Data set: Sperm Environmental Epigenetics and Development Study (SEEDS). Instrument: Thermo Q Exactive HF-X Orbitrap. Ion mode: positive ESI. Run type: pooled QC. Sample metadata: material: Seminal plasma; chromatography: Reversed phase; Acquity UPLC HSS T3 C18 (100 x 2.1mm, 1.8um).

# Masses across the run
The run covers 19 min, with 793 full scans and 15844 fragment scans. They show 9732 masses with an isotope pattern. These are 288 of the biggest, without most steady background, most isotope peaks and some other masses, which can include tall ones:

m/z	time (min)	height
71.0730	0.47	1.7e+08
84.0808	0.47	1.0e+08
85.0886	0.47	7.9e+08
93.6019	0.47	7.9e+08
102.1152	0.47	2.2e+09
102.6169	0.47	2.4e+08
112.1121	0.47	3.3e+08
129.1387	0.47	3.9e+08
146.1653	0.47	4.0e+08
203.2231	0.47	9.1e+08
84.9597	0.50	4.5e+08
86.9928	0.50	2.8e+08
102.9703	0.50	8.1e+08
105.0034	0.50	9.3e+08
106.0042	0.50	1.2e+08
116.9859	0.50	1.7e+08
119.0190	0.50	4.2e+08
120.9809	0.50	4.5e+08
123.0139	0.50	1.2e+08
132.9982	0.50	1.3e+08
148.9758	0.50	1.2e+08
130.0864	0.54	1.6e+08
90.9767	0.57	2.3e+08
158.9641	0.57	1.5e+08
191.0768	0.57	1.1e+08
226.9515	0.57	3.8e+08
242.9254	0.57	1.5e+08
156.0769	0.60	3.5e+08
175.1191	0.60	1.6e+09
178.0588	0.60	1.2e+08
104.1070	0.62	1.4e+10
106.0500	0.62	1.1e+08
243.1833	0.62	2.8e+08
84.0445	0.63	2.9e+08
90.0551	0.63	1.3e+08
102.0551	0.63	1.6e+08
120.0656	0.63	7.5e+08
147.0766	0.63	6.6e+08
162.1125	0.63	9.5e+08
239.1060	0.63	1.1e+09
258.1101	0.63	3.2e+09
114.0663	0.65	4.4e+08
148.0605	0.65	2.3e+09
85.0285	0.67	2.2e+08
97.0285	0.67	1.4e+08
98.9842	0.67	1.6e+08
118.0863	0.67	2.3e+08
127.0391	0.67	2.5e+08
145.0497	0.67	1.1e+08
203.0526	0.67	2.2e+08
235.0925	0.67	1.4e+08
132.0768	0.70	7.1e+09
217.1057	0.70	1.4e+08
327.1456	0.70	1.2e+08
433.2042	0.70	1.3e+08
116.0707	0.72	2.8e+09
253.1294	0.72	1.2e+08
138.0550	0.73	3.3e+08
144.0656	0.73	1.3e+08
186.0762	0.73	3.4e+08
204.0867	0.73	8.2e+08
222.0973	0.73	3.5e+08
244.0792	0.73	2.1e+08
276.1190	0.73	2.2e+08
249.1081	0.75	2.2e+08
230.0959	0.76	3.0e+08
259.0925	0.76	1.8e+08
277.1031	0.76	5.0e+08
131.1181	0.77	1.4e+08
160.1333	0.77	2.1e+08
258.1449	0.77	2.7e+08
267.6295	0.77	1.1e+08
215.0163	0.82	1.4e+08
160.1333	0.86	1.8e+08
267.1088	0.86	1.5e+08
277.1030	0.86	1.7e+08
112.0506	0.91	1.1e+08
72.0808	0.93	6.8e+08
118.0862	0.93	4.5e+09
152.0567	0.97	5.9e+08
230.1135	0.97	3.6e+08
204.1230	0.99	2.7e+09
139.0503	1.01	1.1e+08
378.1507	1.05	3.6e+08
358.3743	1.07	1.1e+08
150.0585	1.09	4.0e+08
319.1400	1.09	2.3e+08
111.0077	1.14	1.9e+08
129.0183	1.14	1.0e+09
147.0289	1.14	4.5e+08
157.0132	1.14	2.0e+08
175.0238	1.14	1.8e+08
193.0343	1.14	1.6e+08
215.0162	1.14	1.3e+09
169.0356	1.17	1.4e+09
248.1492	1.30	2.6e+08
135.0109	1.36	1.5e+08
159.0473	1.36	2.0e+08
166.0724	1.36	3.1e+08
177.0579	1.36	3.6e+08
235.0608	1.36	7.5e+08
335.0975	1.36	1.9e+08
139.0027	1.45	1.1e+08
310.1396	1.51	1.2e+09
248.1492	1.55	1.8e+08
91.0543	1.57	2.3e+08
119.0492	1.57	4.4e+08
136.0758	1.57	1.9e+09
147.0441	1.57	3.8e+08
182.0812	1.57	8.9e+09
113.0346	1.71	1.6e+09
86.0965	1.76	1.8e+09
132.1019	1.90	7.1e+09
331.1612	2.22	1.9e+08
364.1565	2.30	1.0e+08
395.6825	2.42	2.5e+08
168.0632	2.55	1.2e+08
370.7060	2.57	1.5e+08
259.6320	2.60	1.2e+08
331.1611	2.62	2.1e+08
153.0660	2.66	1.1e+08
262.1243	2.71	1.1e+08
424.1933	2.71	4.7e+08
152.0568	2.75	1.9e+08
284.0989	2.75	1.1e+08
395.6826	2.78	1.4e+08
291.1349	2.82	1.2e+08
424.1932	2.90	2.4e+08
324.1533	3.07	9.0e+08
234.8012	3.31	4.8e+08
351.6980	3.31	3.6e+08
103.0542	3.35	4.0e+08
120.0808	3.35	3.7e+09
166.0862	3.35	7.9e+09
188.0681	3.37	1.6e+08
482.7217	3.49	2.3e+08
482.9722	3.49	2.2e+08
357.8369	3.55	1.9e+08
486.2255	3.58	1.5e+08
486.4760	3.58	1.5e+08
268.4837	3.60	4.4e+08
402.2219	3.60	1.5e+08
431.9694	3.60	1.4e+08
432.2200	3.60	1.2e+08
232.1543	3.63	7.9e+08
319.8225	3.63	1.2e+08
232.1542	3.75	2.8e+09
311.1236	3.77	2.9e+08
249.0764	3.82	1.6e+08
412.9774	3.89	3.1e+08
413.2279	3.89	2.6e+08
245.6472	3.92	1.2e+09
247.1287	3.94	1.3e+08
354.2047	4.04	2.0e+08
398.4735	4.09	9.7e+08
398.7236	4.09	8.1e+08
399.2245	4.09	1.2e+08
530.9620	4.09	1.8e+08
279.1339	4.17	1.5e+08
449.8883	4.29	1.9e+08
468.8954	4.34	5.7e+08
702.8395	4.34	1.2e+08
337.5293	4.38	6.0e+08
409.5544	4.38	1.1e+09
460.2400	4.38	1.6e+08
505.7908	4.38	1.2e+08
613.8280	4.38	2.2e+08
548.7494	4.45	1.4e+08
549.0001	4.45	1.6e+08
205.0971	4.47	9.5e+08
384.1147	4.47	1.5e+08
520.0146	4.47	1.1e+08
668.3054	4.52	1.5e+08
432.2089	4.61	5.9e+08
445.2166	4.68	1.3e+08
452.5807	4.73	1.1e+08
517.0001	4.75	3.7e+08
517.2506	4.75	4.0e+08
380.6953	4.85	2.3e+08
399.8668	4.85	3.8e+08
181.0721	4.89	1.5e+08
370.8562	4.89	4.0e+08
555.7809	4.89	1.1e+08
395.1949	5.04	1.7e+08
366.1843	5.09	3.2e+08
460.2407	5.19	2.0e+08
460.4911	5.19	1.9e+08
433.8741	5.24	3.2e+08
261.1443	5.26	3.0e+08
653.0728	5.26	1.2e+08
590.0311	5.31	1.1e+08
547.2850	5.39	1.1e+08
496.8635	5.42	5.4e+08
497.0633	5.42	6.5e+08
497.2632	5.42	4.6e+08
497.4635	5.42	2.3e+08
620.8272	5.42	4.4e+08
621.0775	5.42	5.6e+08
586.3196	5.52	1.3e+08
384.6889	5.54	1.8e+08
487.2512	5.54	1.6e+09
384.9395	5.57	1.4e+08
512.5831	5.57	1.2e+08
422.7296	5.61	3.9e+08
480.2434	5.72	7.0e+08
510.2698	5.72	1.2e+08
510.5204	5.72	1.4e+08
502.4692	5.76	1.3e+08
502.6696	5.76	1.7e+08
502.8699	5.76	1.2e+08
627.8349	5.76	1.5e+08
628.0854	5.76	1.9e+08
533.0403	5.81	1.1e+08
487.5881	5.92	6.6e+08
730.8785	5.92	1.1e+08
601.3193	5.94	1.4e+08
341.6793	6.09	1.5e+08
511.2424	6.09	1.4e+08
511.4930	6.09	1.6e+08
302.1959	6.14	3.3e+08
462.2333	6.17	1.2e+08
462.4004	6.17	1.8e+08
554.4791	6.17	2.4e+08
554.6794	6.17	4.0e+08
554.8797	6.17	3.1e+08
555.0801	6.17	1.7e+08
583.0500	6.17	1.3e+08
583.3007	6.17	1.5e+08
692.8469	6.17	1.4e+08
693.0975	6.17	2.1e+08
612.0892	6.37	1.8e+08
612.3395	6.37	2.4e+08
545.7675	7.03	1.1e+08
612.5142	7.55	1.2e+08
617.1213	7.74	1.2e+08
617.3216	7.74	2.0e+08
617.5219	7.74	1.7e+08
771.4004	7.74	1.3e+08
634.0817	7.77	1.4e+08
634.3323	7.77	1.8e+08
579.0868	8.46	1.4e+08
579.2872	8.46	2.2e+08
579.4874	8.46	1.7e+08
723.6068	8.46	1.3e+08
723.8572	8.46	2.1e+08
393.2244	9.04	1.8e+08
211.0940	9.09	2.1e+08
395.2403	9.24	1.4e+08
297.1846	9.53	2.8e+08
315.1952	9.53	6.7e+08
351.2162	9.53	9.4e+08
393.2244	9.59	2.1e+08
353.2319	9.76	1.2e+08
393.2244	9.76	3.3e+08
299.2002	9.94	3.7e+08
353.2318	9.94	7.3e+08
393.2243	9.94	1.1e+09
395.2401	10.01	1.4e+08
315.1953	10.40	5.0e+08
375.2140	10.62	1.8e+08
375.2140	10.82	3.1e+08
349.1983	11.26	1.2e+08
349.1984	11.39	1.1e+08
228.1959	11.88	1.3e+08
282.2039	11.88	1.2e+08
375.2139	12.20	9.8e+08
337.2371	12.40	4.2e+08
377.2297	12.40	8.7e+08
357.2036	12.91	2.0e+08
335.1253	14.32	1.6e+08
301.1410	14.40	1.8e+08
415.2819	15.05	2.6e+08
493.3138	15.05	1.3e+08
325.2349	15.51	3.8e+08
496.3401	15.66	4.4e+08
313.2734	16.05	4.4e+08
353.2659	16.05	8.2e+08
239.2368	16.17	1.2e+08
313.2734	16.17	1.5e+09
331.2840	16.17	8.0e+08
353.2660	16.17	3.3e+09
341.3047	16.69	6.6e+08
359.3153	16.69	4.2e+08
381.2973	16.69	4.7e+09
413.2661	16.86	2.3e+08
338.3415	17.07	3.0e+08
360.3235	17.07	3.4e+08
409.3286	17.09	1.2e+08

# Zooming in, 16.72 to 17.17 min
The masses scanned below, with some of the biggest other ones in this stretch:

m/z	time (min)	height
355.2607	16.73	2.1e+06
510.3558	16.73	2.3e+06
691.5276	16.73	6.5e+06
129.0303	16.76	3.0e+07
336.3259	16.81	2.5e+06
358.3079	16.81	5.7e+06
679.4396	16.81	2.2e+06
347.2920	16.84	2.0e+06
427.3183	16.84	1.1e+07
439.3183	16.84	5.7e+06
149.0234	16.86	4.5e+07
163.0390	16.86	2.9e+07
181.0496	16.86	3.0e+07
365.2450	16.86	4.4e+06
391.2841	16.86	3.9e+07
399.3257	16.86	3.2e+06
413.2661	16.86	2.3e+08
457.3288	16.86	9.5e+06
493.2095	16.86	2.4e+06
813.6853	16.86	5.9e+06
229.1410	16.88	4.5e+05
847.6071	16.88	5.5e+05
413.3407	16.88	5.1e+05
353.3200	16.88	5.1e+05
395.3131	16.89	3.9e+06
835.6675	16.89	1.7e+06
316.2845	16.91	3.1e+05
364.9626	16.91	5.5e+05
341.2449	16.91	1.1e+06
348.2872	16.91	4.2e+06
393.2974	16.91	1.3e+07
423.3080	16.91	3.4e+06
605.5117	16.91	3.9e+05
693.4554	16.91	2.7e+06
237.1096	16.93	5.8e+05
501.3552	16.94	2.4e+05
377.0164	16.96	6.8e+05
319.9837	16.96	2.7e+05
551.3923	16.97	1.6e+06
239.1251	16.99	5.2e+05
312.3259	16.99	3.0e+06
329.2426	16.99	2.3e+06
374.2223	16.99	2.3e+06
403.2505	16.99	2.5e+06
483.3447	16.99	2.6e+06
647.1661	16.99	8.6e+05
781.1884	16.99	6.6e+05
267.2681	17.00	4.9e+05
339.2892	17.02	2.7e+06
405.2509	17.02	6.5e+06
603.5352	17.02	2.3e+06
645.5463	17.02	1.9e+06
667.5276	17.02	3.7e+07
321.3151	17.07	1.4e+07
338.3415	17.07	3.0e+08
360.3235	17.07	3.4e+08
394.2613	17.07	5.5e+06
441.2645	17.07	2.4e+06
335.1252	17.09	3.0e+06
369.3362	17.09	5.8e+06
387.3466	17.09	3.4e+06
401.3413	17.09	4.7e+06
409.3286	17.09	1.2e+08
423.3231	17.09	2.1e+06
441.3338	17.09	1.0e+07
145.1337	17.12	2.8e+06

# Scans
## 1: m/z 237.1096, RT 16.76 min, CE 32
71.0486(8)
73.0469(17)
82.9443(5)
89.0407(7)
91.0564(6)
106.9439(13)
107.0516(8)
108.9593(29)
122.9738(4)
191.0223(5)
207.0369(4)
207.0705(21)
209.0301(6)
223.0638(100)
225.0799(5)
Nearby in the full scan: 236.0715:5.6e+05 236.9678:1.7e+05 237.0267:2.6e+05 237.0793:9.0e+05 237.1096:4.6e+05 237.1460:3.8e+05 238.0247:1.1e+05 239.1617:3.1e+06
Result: Likely siloxane background ion. The spectrum may be mixed.

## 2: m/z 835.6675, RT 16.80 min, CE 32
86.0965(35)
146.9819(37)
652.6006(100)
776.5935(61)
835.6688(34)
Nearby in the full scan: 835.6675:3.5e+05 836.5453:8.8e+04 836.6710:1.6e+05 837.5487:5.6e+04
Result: Lipid SM 42:2;O2 (C47H93N2O6P, [M+Na]+); chains and positions are not fixed.
Fragment ions: 835.6688: C47H93N2NaO6P+ (precursor) | 776.5935: C44H84NNaO6P+ loss of C3H9N | 652.6006: C42H79NNaO2+ loss of C5H14NO4P | 146.9819: C2H5NaO4P+ | 86.0965: C5H12N+

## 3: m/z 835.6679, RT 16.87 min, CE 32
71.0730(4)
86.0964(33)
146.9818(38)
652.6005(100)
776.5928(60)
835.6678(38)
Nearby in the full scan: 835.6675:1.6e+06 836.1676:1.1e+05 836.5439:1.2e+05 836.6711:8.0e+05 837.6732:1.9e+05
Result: Lipid SM 42:2;O2 (C47H93N2O6P, [M+Na]+); chains and positions are not fixed.
Fragment ions: 835.6678: C47H93N2NaO6P+ (precursor) | 776.5928: C44H84NNaO6P+ loss of C3H9N | 652.6005: C42H79NNaO2+ loss of C5H14NO4P | 146.9818: C2H5NaO4P+ | 86.0964: C5H12N+

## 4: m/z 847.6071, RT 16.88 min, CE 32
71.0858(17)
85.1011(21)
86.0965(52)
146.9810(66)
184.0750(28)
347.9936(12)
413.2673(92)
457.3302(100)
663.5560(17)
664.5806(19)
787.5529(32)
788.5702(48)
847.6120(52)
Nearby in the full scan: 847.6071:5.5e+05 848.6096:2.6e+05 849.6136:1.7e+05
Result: By mass alone: 86.0965 C5H12N+, 85.1011 C6H13+, 71.0858 C5H11+.

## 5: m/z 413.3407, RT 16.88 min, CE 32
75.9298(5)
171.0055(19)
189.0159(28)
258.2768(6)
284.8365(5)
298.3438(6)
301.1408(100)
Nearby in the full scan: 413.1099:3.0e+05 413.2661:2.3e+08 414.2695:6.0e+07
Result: Tentative composition C26H46NaO2+. Another ion of the same compound would help confirm this. The spectrum may be mixed.

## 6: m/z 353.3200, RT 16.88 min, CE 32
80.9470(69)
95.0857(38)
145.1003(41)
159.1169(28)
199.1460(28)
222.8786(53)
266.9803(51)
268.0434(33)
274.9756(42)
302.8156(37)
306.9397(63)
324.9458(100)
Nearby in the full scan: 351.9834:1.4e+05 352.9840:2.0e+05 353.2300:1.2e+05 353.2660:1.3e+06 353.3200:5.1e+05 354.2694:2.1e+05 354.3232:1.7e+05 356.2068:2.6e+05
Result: The ion is C26H41+. This scan alone may not settle the call. The spectrum may be mixed.

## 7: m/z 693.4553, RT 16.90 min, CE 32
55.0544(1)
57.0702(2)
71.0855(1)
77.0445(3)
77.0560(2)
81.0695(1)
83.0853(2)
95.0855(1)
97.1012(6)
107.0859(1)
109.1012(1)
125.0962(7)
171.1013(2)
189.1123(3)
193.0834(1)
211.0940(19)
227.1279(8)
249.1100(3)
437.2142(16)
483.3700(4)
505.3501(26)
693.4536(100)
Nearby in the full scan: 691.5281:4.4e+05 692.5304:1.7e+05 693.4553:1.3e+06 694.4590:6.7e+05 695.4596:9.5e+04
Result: Tentative composition C37H66NaO10+.
Fragment ions: 693.4536: C37H66NaO10+ (precursor) | 505.3501: C28H50NaO6+ loss of C9H16O4 | 483.3700: C28H51O6+ | 437.2142: C21H34NaO8+ | 249.1100: C12H18NaO4+ | 227.1279: C12H19O4+ | 211.0940: C9H16NaO4+ | 193.0834: C9H14NaO3+ | 189.1123: C9H17O4+ | 171.1013: C9H15O3+ | 125.0962: C8H13O+ | 109.1012: C8H13+ | 107.0859: C8H11+ | 97.1012: C7H13+ | 95.0855: C7H11+ | 83.0853: C6H11+ | 81.0695: C6H9+ | 71.0855: C5H11+ | 57.0702: C4H9+ | 55.0544: C4H7+

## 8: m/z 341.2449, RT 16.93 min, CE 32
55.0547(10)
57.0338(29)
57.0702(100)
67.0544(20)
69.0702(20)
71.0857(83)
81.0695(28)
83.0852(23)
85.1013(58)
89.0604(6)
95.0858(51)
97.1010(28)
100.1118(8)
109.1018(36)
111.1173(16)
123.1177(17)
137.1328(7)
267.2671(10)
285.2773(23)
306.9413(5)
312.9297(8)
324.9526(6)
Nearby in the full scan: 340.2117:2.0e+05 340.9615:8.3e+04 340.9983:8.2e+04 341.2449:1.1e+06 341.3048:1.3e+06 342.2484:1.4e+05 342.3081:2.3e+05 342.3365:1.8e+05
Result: The ion is C21H34NaO2+. Another ion of the same compound would help confirm this.
Fragment ions: 137.1328: C10H17+ | 123.1177: C9H15+ | 111.1173: C8H15+ | 109.1018: C8H13+ | 97.1010: C7H13+ | 95.0858: C7H11+ | 85.1013: C6H13+ | 83.0852: C6H11+ | 81.0695: C6H9+ | 71.0857: C5H11+ | 69.0702: C5H9+ | 67.0544: C5H7+ | 57.0702: C4H9+ | 57.0338: C3H5O+ | 55.0547: C4H7+

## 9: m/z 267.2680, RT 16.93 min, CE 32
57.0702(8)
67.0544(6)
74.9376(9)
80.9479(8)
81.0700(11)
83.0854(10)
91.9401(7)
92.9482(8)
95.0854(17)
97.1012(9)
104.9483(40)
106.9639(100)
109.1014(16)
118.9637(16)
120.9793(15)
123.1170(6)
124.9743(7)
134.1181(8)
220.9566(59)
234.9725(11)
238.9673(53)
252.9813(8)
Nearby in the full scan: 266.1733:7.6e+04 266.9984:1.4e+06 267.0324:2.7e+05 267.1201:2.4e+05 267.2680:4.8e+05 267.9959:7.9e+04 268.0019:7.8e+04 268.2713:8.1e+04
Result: Tentative composition C18H35O+. Some main peaks are unassigned, so the spectrum may be mixed. The spectrum may be mixed.

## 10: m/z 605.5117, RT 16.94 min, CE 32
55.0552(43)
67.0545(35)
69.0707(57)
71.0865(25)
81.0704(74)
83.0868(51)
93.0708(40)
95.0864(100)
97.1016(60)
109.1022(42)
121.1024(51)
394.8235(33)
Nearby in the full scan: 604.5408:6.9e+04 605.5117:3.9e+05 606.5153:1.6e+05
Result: By mass alone: 97.1016 C7H13+, 81.0704 C6H9+, 67.0545 C5H7+.

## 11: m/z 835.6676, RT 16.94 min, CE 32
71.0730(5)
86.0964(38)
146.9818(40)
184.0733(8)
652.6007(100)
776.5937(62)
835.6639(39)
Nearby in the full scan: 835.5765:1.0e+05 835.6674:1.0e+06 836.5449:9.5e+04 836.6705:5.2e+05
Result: Lipid SM 42:2;O2 (C47H93N2O6P, [M+Na]+); chains and positions are not fixed.
Fragment ions: 835.6639: C47H93N2NaO6P+ (precursor) | 776.5937: C44H84NNaO6P+ loss of C3H9N | 146.9818: C2H5NaO4P+ | 86.0964: C5H12N+

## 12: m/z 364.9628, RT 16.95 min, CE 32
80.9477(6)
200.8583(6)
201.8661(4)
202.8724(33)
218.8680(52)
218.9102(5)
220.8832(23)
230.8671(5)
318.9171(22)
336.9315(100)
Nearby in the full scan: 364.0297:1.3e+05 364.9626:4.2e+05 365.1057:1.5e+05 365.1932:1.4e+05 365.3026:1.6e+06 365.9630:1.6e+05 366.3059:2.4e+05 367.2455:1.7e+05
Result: Likely inorganic or metal-containing ion. The spectrum may be mixed.

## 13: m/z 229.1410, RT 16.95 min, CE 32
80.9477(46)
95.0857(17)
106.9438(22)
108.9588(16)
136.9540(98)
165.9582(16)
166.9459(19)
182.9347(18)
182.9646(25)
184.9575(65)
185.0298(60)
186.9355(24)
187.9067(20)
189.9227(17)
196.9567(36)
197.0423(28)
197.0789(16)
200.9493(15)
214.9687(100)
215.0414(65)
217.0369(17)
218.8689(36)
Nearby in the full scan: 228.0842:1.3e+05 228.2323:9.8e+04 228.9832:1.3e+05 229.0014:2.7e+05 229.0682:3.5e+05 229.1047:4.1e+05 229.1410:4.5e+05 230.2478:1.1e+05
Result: Likely inorganic or metal-containing ion. The spectrum may be mixed.

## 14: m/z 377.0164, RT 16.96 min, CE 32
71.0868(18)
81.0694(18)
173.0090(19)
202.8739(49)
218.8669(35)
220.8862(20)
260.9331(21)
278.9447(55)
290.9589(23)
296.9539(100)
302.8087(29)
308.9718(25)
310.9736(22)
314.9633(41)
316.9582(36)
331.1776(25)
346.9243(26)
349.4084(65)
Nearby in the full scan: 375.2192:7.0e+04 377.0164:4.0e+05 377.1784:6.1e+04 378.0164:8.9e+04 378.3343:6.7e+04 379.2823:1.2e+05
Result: Likely inorganic or metal-containing ion.

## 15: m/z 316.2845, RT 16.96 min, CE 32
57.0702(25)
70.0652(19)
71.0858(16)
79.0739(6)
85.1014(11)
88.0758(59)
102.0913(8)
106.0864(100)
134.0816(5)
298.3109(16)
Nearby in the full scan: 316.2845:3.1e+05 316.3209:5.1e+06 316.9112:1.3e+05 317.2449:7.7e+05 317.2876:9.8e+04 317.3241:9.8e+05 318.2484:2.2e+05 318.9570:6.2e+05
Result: The ion is C18H38NO3+.
Fragment ions: 134.0816: C5H12NO3+ loss of C13H26 | 106.0864: C4H12NO2+ | 102.0913: C5H12NO+ | 88.0758: C4H10NO+ | 85.1014: C6H13+ | 71.0858: C5H11+ | 70.0652: C4H8N+ | 57.0702: C4H9+
Structure candidates for C18H37NO3 [M+H]+, most likely first: 25% N,N-bis(2-hydroxyethyl)tetradecanamide, CCCCCCCCCCCCCC(=O)N(CCO)CCO | 75% something else

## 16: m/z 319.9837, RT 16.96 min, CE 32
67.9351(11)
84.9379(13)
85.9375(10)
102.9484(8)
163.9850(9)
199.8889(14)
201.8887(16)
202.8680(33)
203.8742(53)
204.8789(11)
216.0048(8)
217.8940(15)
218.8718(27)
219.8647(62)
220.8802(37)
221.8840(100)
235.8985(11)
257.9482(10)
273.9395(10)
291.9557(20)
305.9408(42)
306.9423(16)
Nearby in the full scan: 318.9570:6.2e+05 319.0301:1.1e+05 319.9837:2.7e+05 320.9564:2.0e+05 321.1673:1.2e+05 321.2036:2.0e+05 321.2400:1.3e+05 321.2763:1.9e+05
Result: Likely inorganic or metal-containing ion.

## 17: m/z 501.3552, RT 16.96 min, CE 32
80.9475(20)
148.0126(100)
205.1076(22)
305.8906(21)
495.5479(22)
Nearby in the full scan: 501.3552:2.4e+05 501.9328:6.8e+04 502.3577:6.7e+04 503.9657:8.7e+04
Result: Tentative composition C29H50NaO5+. Another ion of the same compound would help confirm this.
Fragment ions: 205.1076: C9H17O5+ | 148.0126: C6H5NaO3+•

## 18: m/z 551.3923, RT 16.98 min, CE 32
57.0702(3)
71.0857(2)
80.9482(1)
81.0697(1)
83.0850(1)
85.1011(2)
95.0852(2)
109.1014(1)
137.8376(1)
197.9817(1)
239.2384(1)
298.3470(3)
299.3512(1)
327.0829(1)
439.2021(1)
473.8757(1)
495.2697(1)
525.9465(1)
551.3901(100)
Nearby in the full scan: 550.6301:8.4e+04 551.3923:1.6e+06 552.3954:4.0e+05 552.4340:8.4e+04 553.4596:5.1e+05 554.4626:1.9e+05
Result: Tentative composition C30H56NaO7+. This spectrum alone may not be enough to confirm it.

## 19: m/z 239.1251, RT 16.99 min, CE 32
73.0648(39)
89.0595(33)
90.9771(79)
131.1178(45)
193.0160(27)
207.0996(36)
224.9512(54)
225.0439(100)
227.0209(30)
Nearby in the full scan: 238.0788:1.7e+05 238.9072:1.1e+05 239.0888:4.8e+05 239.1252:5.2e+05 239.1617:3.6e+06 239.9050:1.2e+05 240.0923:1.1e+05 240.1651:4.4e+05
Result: Likely metal adduct ion. This scan alone may not settle the call. The spectrum may be mixed.

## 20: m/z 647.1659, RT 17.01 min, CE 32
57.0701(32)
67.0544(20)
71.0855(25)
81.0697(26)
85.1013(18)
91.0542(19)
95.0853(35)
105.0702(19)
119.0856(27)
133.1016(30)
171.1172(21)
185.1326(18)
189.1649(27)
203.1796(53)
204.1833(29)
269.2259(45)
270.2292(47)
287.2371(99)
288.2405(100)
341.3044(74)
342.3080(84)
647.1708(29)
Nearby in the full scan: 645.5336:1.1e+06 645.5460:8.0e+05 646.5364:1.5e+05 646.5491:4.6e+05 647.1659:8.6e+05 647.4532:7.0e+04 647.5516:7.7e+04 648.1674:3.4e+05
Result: By mass alone: 171.1172 C13H15+, 133.1016 C10H13+, 119.0856 C9H11+, 105.0702 C8H9+, 95.0853 C7H11+, 91.0542 C7H7+, 85.1013 C6H13+, 81.0697 C6H9+, 71.0855 C5H11+, 67.0544 C5H7+, 57.0701 C4H9+.

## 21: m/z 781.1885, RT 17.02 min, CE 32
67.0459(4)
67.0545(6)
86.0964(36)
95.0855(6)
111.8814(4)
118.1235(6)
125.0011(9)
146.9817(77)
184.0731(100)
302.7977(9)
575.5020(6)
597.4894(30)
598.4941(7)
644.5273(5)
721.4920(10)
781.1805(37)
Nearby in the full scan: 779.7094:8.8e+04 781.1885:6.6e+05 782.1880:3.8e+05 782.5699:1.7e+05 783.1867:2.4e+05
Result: By mass alone: 95.0855 C7H11+, 86.0964 C5H12N+, 67.0545 C5H7+.

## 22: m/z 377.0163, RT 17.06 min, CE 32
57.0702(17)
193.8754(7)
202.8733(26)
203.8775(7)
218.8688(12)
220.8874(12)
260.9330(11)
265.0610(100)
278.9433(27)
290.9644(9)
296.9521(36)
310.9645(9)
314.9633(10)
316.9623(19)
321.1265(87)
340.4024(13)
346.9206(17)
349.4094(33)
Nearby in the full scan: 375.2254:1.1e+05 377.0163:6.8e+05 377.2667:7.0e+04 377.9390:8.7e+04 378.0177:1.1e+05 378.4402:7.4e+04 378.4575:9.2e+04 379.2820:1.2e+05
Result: Likely inorganic or metal-containing ion. This scan alone may not settle the call.

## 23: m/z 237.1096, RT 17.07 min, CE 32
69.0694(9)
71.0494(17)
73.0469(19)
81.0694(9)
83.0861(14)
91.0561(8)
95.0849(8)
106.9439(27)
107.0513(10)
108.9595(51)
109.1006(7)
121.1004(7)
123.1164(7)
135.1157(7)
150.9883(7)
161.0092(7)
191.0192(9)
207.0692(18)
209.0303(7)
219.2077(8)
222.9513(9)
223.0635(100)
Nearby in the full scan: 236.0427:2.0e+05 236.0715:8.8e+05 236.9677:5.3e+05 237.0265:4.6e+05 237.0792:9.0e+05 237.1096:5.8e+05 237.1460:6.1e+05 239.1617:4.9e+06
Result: Likely siloxane background ion. The spectrum may be mixed.

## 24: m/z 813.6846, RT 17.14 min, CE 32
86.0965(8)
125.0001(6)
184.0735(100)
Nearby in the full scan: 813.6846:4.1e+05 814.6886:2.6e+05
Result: This mass peaks at the same time as that of scan 2, and the two masses fit one molecule, C47H93N2O6P, as [M+Na]+ there and [M+H]+ here. Lipid SM 42:2;O2 (C47H93N2O6P, [M+H]+); chains and positions are not fixed.
Fragment ions: 184.0735: C5H15NO4P+ | 125.0001: C2H6O4P+ | 86.0965: C5H12N+

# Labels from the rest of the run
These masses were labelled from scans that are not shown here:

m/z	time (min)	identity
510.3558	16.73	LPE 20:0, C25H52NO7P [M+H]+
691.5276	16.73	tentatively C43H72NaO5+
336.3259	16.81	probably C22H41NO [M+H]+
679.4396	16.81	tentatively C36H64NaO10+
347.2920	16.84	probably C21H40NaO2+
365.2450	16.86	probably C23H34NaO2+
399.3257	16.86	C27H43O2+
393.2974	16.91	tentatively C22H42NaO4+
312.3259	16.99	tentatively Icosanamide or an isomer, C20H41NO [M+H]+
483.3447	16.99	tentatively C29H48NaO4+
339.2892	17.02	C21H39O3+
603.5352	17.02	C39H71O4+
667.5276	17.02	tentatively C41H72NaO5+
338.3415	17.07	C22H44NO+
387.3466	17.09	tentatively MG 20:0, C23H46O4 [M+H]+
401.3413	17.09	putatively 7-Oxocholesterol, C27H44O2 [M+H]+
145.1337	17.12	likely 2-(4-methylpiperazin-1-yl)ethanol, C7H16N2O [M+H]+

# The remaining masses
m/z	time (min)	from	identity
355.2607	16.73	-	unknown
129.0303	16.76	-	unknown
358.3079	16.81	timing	probably [M+Na]+ of the molecule that gives 336.3259 (C22H41NO)
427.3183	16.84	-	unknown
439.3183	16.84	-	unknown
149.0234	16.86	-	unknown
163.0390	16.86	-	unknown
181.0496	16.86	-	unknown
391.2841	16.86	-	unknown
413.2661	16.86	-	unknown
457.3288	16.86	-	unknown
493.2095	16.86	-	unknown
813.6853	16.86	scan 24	SM 42:2;O2, C47H93N2O6P [M+H]+
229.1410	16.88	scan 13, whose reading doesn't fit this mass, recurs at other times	unknown (perhaps background, or a peak's tail)
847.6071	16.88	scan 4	unknown
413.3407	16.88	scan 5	tentatively C26H46NaO2+ (the spectrum may be mixed)
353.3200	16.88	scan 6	probably C26H41+ (the spectrum may be mixed)
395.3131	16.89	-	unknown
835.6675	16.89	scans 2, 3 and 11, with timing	probably [M+Na]+ of the molecule that gives 813.6853 (SM 42:2;O2)
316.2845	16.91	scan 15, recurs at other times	C18H38NO3+ (perhaps background, or a peak's tail)
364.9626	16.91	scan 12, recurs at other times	probably an inorganic or metal-containing ion (perhaps background, or a peak's tail)
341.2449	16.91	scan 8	probably C21H34NaO2+
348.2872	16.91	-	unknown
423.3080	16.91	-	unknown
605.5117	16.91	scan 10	unknown
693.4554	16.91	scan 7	tentatively C37H66NaO10+
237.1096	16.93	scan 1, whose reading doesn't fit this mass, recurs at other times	unknown (perhaps background, or a peak's tail)
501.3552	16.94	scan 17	tentatively C29H50NaO5+
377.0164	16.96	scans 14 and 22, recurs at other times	probably an inorganic or metal-containing ion (perhaps background, or a peak's tail)
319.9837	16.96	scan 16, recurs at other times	probably an inorganic or metal-containing ion (perhaps background, or a peak's tail)
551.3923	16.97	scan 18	tentatively C30H56NaO7+
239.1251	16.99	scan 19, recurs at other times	probably a metal adduct ion (perhaps background, or a peak's tail)
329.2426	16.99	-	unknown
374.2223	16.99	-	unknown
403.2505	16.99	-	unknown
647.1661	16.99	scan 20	unknown
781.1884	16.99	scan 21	unknown
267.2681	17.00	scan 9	tentatively C18H35O+ (the spectrum may be mixed)
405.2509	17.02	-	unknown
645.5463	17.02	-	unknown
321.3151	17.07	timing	probably [M+H-NH3]+ of the molecule that gives 338.3415 (C22H43NO)
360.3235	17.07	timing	probably [M+Na]+ of the molecule that gives 338.3415 (C22H43NO)
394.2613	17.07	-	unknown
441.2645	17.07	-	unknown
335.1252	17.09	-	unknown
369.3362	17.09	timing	probably [M+H-H2O]+ of the molecule that gives 387.3466 (tentatively MG 20:0)
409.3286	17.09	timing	probably [M+Na]+ of the molecule that gives 387.3466 (tentatively MG 20:0)
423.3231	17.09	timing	probably [M+Na]+ of the molecule that gives 401.3413 (putatively 7-Oxocholesterol)
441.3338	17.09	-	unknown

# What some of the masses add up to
- At 16.81 min, 2 masses probably come from one molecule, C22H41NO: 336.3259 [M+H]+ and 358.3079 [M+Na]+.
- At 16.86 min, 2 masses probably come from one molecule, SM 42:2;O2 (C47H93N2O6P): 813.6853 [M+H]+ and 835.6675 [M+Na]+.
- At 17.07 min, 3 masses probably come from one molecule, C22H43NO: 338.3415 [M+H]+, 360.3235 [M+Na]+ and 321.3151 [M+H-NH3]+.
- At 17.09 min, 2 masses probably come from one molecule, putatively 7-Oxocholesterol (C27H44O2): 401.3413 [M+H]+ and 423.3231 [M+Na]+.
- At 17.09 min, 3 masses probably come from one molecule, tentatively MG 20:0 (C23H46O4): 387.3466 [M+H]+, 409.3286 [M+Na]+ and 369.3362 [M+H-H2O]+.